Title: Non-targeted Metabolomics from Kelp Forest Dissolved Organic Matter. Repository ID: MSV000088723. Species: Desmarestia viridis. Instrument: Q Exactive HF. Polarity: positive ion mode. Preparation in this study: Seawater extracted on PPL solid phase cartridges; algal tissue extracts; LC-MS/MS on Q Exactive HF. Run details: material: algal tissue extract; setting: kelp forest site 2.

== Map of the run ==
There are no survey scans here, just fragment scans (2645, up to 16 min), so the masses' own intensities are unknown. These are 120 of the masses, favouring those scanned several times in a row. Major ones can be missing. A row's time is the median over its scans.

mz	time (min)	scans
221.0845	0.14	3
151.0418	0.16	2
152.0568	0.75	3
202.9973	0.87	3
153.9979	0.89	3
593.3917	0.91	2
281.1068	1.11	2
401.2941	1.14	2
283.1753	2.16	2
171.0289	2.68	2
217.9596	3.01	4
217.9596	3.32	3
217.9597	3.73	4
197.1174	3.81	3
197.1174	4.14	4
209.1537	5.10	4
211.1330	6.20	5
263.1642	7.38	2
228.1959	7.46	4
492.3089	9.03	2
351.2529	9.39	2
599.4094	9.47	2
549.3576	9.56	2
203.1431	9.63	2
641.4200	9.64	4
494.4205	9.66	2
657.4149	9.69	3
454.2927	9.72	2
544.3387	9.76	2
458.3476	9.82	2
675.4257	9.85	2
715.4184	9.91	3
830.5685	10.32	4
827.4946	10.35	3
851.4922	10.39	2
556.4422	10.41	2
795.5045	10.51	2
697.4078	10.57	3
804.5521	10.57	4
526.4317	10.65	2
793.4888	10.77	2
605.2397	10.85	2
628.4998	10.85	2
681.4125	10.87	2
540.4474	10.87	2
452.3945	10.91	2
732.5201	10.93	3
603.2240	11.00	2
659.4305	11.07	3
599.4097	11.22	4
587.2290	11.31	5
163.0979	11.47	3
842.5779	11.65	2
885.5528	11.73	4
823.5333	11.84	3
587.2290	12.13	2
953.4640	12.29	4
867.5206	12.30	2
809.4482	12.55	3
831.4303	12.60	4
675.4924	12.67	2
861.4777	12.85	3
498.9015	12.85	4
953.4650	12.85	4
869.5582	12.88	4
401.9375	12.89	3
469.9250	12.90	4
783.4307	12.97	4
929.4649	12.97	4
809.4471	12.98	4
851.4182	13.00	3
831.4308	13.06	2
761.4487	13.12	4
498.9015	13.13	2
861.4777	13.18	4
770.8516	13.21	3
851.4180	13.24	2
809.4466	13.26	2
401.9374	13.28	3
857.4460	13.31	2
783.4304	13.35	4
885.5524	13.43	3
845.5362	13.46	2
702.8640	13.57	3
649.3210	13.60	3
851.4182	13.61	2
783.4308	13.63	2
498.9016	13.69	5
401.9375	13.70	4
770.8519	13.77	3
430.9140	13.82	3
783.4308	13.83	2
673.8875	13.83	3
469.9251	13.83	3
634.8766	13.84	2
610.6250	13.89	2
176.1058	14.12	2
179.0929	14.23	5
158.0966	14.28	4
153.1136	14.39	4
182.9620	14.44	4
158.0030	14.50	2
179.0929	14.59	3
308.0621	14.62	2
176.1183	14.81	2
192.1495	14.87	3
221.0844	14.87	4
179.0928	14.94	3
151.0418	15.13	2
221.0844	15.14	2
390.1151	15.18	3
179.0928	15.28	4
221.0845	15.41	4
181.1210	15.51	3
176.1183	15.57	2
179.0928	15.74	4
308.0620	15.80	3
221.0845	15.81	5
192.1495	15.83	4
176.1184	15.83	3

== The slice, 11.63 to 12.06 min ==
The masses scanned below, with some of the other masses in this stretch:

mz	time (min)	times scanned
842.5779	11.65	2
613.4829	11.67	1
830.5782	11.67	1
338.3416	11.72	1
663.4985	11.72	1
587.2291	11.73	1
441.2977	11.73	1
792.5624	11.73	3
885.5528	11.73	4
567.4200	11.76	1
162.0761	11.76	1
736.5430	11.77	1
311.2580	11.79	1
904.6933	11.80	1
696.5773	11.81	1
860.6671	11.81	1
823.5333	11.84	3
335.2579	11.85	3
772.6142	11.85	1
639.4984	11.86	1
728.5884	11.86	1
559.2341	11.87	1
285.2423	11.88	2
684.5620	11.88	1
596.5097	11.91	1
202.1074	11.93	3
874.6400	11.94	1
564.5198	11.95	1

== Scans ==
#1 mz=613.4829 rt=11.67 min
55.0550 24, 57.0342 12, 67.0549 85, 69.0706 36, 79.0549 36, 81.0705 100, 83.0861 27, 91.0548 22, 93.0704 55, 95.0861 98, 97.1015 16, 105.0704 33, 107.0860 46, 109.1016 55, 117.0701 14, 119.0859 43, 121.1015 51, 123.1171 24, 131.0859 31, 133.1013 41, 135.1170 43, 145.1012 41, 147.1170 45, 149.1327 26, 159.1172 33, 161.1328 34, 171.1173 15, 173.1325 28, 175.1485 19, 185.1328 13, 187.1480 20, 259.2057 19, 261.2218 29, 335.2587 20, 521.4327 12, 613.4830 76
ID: Ion C39H65O5+, likely [M+H]+ of C39H64O5; structure open. Class: Glycerolipids.
Assigned peaks:
- 55.0550 = C4H7+
- 57.0342 = C3H5O+
- 67.0549 = C5H7+
- 69.0706 = C5H9+
- 79.0549 = C6H7+
- 81.0705 = C6H9+
- 83.0861 = C6H11+
- 91.0548 = C7H7+
- 93.0704 = C7H9+
- 95.0861 = C7H11+
- 97.1015 = C7H13+
- 105.0704 = C8H9+
- 107.0860 = C8H11+
- 109.1016 = C8H13+
- 117.0701 = C9H9+
- 119.0859 = C9H11+
- 121.1015 = C9H13+
- 123.1171 = C9H15+
- 131.0859 = C10H11+
- 133.1013 = C10H13+
- 135.1170 = C10H15+
- 145.1012 = C11H13+
- 147.1170 = C11H15+
- 149.1327 = C11H17+
- 159.1172 = C12H15+
- 161.1328 = C12H17+
- 171.1173 = C13H15+
- 173.1325 = C13H17+
- 175.1485 = C13H19+
- 185.1328 = C14H17+
- 187.1480 = C14H19+
- 259.2057 = C18H27O+
- 261.2218 = C18H29O+
- 335.2587 = C21H35O3+
- 613.4830 = C39H65O5+ precursor

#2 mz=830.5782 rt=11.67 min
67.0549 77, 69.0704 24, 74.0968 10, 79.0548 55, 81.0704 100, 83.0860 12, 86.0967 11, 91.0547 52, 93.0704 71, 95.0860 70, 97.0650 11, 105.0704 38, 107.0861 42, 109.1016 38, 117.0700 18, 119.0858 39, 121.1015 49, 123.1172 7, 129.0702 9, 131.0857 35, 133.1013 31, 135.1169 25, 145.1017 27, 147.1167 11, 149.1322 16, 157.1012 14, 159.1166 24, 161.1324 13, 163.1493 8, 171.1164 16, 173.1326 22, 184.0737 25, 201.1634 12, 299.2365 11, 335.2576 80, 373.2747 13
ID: Ion formula probably C48H80NO10+.
Assigned peaks:
- 67.0549 = C5H7+
- 69.0704 = C5H9+
- 79.0548 = C6H7+
- 81.0704 = C6H9+
- 83.0860 = C6H11+
- 91.0547 = C7H7+
- 93.0704 = C7H9+
- 95.0860 = C7H11+
- 97.0650 = C6H9O+
- 105.0704 = C8H9+
- 107.0861 = C8H11+
- 109.1016 = C8H13+
- 117.0700 = C9H9+
- 119.0858 = C9H11+
- 121.1015 = C9H13+
- 123.1172 = C9H15+
- 129.0702 = C10H9+
- 131.0857 = C10H11+
- 133.1013 = C10H13+
- 135.1169 = C10H15+
- 145.1017 = C11H13+
- 147.1167 = C11H15+
- 149.1322 = C11H17+
- 157.1012 = C12H13+
- 159.1166 = C12H15+
- 161.1324 = C12H17+
- 163.1493 = C12H19+
- 173.1326 = C13H17+
- 373.2747 = C24H37O3+

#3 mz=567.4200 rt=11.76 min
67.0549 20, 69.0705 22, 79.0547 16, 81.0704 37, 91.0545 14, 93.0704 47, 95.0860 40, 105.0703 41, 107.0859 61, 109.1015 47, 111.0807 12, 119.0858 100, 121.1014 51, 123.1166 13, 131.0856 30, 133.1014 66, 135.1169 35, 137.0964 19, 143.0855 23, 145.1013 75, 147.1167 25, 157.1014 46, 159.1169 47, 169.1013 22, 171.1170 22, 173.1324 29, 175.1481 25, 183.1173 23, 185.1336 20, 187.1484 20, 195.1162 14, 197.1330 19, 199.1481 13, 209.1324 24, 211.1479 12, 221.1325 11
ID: Ion formula C40H55O2+; adduct and structure open. Class: Prenol lipids.
Assigned peaks:
- 67.0549 = C5H7+
- 69.0705 = C5H9+
- 79.0547 = C6H7+
- 81.0704 = C6H9+
- 91.0545 = C7H7+
- 93.0704 = C7H9+
- 95.0860 = C7H11+
- 105.0703 = C8H9+
- 107.0859 = C8H11+
- 109.1015 = C8H13+
- 111.0807 = C7H11O+
- 119.0858 = C9H11+
- 121.1014 = C9H13+
- 123.1166 = C9H15+
- 131.0856 = C10H11+
- 133.1014 = C10H13+
- 135.1169 = C10H15+
- 137.0964 = C9H13O+
- 143.0855 = C11H11+
- 145.1013 = C11H13+
- 147.1167 = C11H15+
- 157.1014 = C12H13+
- 159.1169 = C12H15+
- 169.1013 = C13H13+
- 171.1170 = C13H15+
- 173.1324 = C13H17+
- 175.1481 = C13H19+
- 183.1173 = C14H15+
- 185.1336 = C14H17+
- 187.1484 = C14H19+
- 197.1330 = C15H17+
- 199.1481 = C15H19+
- 209.1324 = C16H17+
- 211.1479 = C16H19+
- 221.1325 = C17H17+

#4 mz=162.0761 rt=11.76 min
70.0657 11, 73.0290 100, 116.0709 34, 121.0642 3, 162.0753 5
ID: Ion formula C6H12NO4+; adduct and structure open.
Assigned peaks:
- 70.0657 = C4H8N+ (loss of C2H4O4)
- 73.0290 = C3H5O2+ (loss of C3H7NO2)
- 116.0709 = C5H10NO2+ (loss of CH2O2)
- 162.0753 = C6H12NO4+ precursor

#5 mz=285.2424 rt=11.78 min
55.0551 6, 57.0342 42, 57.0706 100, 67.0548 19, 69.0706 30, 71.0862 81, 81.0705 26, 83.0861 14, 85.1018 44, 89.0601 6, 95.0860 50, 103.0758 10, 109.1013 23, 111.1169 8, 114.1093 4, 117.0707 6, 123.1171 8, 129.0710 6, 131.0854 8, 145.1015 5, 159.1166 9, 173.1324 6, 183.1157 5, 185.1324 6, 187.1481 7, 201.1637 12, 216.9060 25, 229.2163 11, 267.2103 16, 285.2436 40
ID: Ion C17H33O3+, likely [M+H-H2O]+ of C17H34O4; structure open. Class: Glycerolipids.
Assigned peaks:
- 55.0551 = C4H7+
- 57.0342 = C3H5O+
- 57.0706 = C4H9+
- 67.0548 = C5H7+
- 69.0706 = C5H9+
- 71.0862 = C5H11+
- 81.0705 = C6H9+
- 83.0861 = C6H11+
- 85.1018 = C6H13+
- 95.0860 = C7H11+ (loss of C10H22O3)
- 103.0758 = C5H11O2+ (loss of C12H22O)
- 109.1013 = C8H13+ (loss of C9H20O3)
- 111.1169 = C8H15+ (loss of C9H18O3)
- 117.0707 = C9H9+
- 123.1171 = C9H15+ (loss of C8H18O3)
- 131.0854 = C10H11+
- 145.1015 = C11H13+
- 187.1481 = C14H19+
- 201.1637 = C15H21+
- 229.2163 = C14H29O2+ (loss of C3H4O)
- 285.2436 = C17H33O3+ precursor

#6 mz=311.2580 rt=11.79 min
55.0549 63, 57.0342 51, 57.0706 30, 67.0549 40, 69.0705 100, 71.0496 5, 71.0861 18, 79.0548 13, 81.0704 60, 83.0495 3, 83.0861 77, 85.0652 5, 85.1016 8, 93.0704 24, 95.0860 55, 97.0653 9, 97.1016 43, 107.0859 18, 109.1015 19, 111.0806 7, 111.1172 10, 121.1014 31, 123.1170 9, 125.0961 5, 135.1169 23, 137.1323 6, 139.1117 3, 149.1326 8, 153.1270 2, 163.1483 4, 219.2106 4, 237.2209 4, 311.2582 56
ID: Ion formula C19H35O3+; adduct and structure open. Class: Glycerolipids.
Assigned peaks:
- 55.0549 = C4H7+
- 57.0342 = C3H5O+
- 57.0706 = C4H9+
- 67.0549 = C5H7+
- 69.0705 = C5H9+
- 71.0496 = C4H7O+
- 71.0861 = C5H11+
- 79.0548 = C6H7+
- 81.0704 = C6H9+
- 83.0861 = C6H11+
- 85.0652 = C5H9O+
- 85.1016 = C6H13+
- 93.0704 = C7H9+
- 95.0860 = C7H11+
- 97.0653 = C6H9O+
- 97.1016 = C7H13+
- 107.0859 = C8H11+
- 109.1015 = C8H13+
- 111.0806 = C7H11O+
- 111.1172 = C8H15+
- 121.1014 = C9H13+ (loss of C10H22O3)
- 123.1170 = C9H15+ (loss of C10H20O3)
- 125.0961 = C8H13O+ (loss of C11H22O2)
- 135.1169 = C10H15+ (loss of C9H20O3)
- 137.1323 = C10H17+ (loss of C9H18O3)
- 149.1326 = C11H17+ (loss of C8H18O3)
- 163.1483 = C12H19+ (loss of C7H16O3)
- 311.2582 = C19H35O3+ precursor

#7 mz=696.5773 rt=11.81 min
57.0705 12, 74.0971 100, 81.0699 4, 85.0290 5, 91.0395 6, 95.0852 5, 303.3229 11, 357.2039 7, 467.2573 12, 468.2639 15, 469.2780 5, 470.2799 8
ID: Candidate ion formulas, none certain: C41H78NO7+, score 0.69. If right, neutral C41H77NO7, [M+H]+. Assuming C41H78NO7+: peaks explained: 95.0852 C7H11+, 91.0395 C3H7O3+, 85.0290 C4H5O2+, 81.0699 C6H9+, 74.0971 C4H12N+, 57.0705 C4H9+. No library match.

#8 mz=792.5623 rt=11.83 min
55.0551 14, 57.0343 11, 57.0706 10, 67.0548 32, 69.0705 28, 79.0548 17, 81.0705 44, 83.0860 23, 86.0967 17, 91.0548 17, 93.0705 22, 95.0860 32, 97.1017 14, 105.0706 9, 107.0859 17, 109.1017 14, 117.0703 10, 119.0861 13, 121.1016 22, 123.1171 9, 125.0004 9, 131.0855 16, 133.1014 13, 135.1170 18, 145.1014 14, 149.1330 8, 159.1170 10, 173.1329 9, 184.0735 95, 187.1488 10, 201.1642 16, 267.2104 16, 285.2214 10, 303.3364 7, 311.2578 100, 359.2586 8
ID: Low-mass fragments fit 173.1329 C13H17+, 159.1170 C12H15+, 149.1330 C11H17+, 145.1014 C11H13+, 135.1170 C10H15+, 133.1014 C10H13+, 123.1171 C9H15+, 121.1016 C9H13+, 119.0861 C9H11+, 117.0703 C9H9+, 109.1017 C8H13+, 107.0859 C8H11+, 105.0706 C8H9+, 97.1017 C7H13+, 95.0860 C7H11+, 93.0705 C7H9+, 91.0548 C7H7+, 86.0967 C5H12N+, 83.0860 C6H11+, 81.0705 C6H9+, 79.0548 C6H7+, 69.0705 C5H9+, 67.0548 C5H7+. Often a marker: 91.0548 (benzyl or tropylium); isomers are possible. No confident formula. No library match.

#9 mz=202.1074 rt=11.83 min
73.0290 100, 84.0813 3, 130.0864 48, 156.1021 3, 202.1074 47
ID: Ion formula C9H16NO4+; adduct and structure open. Class: Carboxylic acids and derivatives.
Assigned peaks:
- 73.0290 = C3H5O2+ (loss of C6H11NO2)
- 130.0864 = C6H12NO2+ (loss of C3H4O2)
- 202.1074 = C9H16NO4+ precursor

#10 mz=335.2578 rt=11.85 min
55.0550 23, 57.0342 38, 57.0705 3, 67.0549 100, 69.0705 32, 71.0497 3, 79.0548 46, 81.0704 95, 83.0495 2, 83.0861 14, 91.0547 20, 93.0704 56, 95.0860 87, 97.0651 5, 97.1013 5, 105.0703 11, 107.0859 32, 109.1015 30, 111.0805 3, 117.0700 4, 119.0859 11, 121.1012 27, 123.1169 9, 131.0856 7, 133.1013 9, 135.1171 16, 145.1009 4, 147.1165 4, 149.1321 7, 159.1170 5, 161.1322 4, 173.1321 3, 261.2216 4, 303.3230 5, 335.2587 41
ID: Ion formula C21H35O3+; adduct and structure open.
Assigned peaks:
- 55.0550 = C4H7+
- 57.0342 = C3H5O+
- 67.0549 = C5H7+
- 69.0705 = C5H9+
- 79.0548 = C6H7+
- 81.0704 = C6H9+
- 83.0861 = C6H11+
- 91.0547 = C7H7+
- 93.0704 = C7H9+
- 95.0860 = C7H11+
- 97.0651 = C6H9O+
- 97.1013 = C7H13+
- 105.0703 = C8H9+
- 107.0859 = C8H11+
- 109.1015 = C8H13+
- 117.0700 = C9H9+
- 119.0859 = C9H11+
- 121.1012 = C9H13+
- 123.1169 = C9H15+
- 131.0856 = C10H11+
- 133.1013 = C10H13+
- 135.1171 = C10H15+
- 145.1009 = C11H13+ (loss of C10H22O3)
- 149.1321 = C11H17+ (loss of C10H18O3)
- 159.1170 = C12H15+ (loss of C9H20O3)
- 161.1322 = C12H17+ (loss of C9H18O3)
- 335.2587 = C21H35O3+ precursor

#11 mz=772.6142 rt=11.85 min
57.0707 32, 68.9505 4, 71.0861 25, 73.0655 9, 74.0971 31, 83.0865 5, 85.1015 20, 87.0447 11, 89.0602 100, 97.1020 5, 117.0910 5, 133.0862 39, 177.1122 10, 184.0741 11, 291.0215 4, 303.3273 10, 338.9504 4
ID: Ion formula C40H86NO12+; adduct and structure open. Class: Organooxygen compounds.
Assigned peaks:
- 57.0707 = C4H9+
- 71.0861 = C5H11+
- 73.0655 = C4H9O+
- 83.0865 = C6H11+
- 85.1015 = C6H13+
- 87.0447 = C4H7O2+
- 89.0602 = C4H9O2+
- 97.1020 = C7H13+
- 117.0910 = C6H13O2+
- 133.0862 = C6H13O3+
- 177.1122 = C8H17O4+

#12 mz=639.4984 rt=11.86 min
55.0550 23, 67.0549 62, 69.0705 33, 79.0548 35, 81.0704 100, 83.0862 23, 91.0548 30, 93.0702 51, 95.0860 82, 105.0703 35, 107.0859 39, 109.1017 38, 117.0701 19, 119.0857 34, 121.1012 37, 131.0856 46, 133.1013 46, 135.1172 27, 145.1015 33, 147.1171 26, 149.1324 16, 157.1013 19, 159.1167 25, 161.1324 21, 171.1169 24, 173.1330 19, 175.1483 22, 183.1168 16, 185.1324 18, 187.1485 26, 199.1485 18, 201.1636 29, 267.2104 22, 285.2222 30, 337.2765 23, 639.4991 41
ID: Ion formula probably C41H67O5+.
Assigned peaks:
- 55.0550 = C4H7+
- 67.0549 = C5H7+
- 69.0705 = C5H9+
- 79.0548 = C6H7+
- 81.0704 = C6H9+
- 83.0862 = C6H11+
- 91.0548 = C7H7+
- 93.0702 = C7H9+
- 95.0860 = C7H11+
- 105.0703 = C8H9+
- 107.0859 = C8H11+
- 109.1017 = C8H13+
- 117.0701 = C9H9+
- 119.0857 = C9H11+
- 121.1012 = C9H13+
- 131.0856 = C10H11+
- 133.1013 = C10H13+
- 135.1172 = C10H15+
- 145.1015 = C11H13+
- 147.1171 = C11H15+
- 149.1324 = C11H17+
- 157.1013 = C12H13+
- 159.1167 = C12H15+
- 161.1324 = C12H17+
- 171.1169 = C13H15+
- 173.1330 = C13H17+
- 175.1483 = C13H19+
- 183.1168 = C14H15+
- 185.1324 = C14H17+
- 187.1485 = C14H19+
- 199.1485 = C15H19+
- 201.1636 = C15H21+
- 285.2222 = C20H29O+
- 639.4991 = C41H67O5+ precursor

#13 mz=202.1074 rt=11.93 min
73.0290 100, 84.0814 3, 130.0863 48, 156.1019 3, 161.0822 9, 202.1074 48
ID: Ion formula C9H16NO4+; adduct and structure open. Class: Carboxylic acids and derivatives.
Assigned peaks:
- 73.0290 = C3H5O2+ (loss of C6H11NO2)
- 130.0863 = C6H12NO2+ (loss of C3H4O2)
- 161.0822 = C7H13O4+ (loss of C2H3N)
- 202.1074 = C9H16NO4+ precursor

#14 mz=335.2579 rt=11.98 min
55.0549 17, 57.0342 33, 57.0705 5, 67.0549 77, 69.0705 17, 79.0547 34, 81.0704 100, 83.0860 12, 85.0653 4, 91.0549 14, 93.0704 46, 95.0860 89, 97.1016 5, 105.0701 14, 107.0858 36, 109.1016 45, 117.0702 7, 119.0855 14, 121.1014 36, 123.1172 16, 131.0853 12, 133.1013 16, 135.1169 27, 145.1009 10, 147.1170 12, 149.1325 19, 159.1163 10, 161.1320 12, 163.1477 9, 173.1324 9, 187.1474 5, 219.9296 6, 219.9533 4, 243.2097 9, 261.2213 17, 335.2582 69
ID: Ion formula C21H35O3+; adduct and structure open.
Assigned peaks:
- 55.0549 = C4H7+
- 57.0342 = C3H5O+
- 57.0705 = C4H9+
- 67.0549 = C5H7+
- 69.0705 = C5H9+
- 79.0547 = C6H7+
- 81.0704 = C6H9+
- 83.0860 = C6H11+
- 91.0549 = C7H7+
- 93.0704 = C7H9+
- 95.0860 = C7H11+
- 97.1016 = C7H13+
- 105.0701 = C8H9+
- 107.0858 = C8H11+
- 109.1016 = C8H13+
- 117.0702 = C9H9+
- 119.0855 = C9H11+
- 121.1014 = C9H13+
- 123.1172 = C9H15+
- 131.0853 = C10H11+
- 133.1013 = C10H13+
- 135.1169 = C10H15+
- 145.1009 = C11H13+ (loss of C10H22O3)
- 147.1170 = C11H15+ (loss of C10H20O3)
- 149.1325 = C11H17+ (loss of C10H18O3)
- 173.1324 = C13H17+ (loss of C8H18O3)
- 261.2213 = C18H29O+ (loss of C3H6O2)
- 335.2582 = C21H35O3+ precursor

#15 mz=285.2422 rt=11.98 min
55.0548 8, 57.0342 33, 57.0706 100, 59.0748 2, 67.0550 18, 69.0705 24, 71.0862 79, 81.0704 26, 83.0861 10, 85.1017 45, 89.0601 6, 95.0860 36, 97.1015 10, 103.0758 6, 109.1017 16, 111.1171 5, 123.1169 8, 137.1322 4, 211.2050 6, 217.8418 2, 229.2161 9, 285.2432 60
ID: Ion formula C17H33O3+; adduct and structure open. Class: Glycerolipids.
Assigned peaks:
- 55.0548 = C4H7+
- 57.0342 = C3H5O+
- 57.0706 = C4H9+
- 67.0550 = C5H7+
- 69.0705 = C5H9+
- 71.0862 = C5H11+
- 81.0704 = C6H9+
- 83.0861 = C6H11+
- 85.1017 = C6H13+
- 95.0860 = C7H11+ (loss of C10H22O3)
- 97.1015 = C7H13+ (loss of C10H20O3)
- 103.0758 = C5H11O2+ (loss of C12H22O)
- 109.1017 = C8H13+ (loss of C9H20O3)
- 111.1171 = C8H15+ (loss of C9H18O3)
- 123.1169 = C9H15+ (loss of C8H18O3)
- 229.2161 = C14H29O2+ (loss of C3H4O)
- 285.2432 = C17H33O3+ precursor

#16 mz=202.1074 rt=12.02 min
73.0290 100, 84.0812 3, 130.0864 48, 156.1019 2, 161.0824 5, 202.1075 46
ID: Ion formula C9H16NO4+; adduct and structure open. Class: Carboxylic acids and derivatives.
Assigned peaks:
- 73.0290 = C3H5O2+ (loss of C6H11NO2)
- 130.0864 = C6H12NO2+ (loss of C3H4O2)
- 161.0824 = C7H13O4+ (loss of C2H3N)
- 202.1075 = C9H16NO4+ precursor

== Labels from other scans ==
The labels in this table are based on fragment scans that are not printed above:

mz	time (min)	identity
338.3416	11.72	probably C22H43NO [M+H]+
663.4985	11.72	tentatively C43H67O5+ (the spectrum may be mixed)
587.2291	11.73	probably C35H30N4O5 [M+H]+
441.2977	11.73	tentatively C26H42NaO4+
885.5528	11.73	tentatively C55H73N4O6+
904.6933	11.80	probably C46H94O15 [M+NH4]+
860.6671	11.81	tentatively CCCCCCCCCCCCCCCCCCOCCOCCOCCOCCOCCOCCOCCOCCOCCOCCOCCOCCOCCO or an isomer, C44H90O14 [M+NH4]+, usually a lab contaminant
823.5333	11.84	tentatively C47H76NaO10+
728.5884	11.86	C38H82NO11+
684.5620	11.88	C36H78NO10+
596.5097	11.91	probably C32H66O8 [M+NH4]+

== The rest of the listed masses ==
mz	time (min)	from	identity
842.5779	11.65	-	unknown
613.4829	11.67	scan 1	probably C39H64O5 [M+H]+
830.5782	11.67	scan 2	tentatively C48H80NO10+
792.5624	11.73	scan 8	unknown
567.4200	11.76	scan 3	C40H55O2+
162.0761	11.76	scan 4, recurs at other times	C6H12NO4+ (perhaps background, or a peak's tail)
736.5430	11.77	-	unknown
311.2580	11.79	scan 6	C19H35O3+
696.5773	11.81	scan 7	unknown
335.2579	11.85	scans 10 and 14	C21H35O3+
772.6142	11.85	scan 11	C40H86NO12+
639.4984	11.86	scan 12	tentatively C41H67O5+
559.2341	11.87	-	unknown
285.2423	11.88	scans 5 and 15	probably C17H34O4 [M+H-H2O]+
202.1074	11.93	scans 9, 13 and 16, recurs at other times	C9H16NO4+ (perhaps background, or a peak's tail)
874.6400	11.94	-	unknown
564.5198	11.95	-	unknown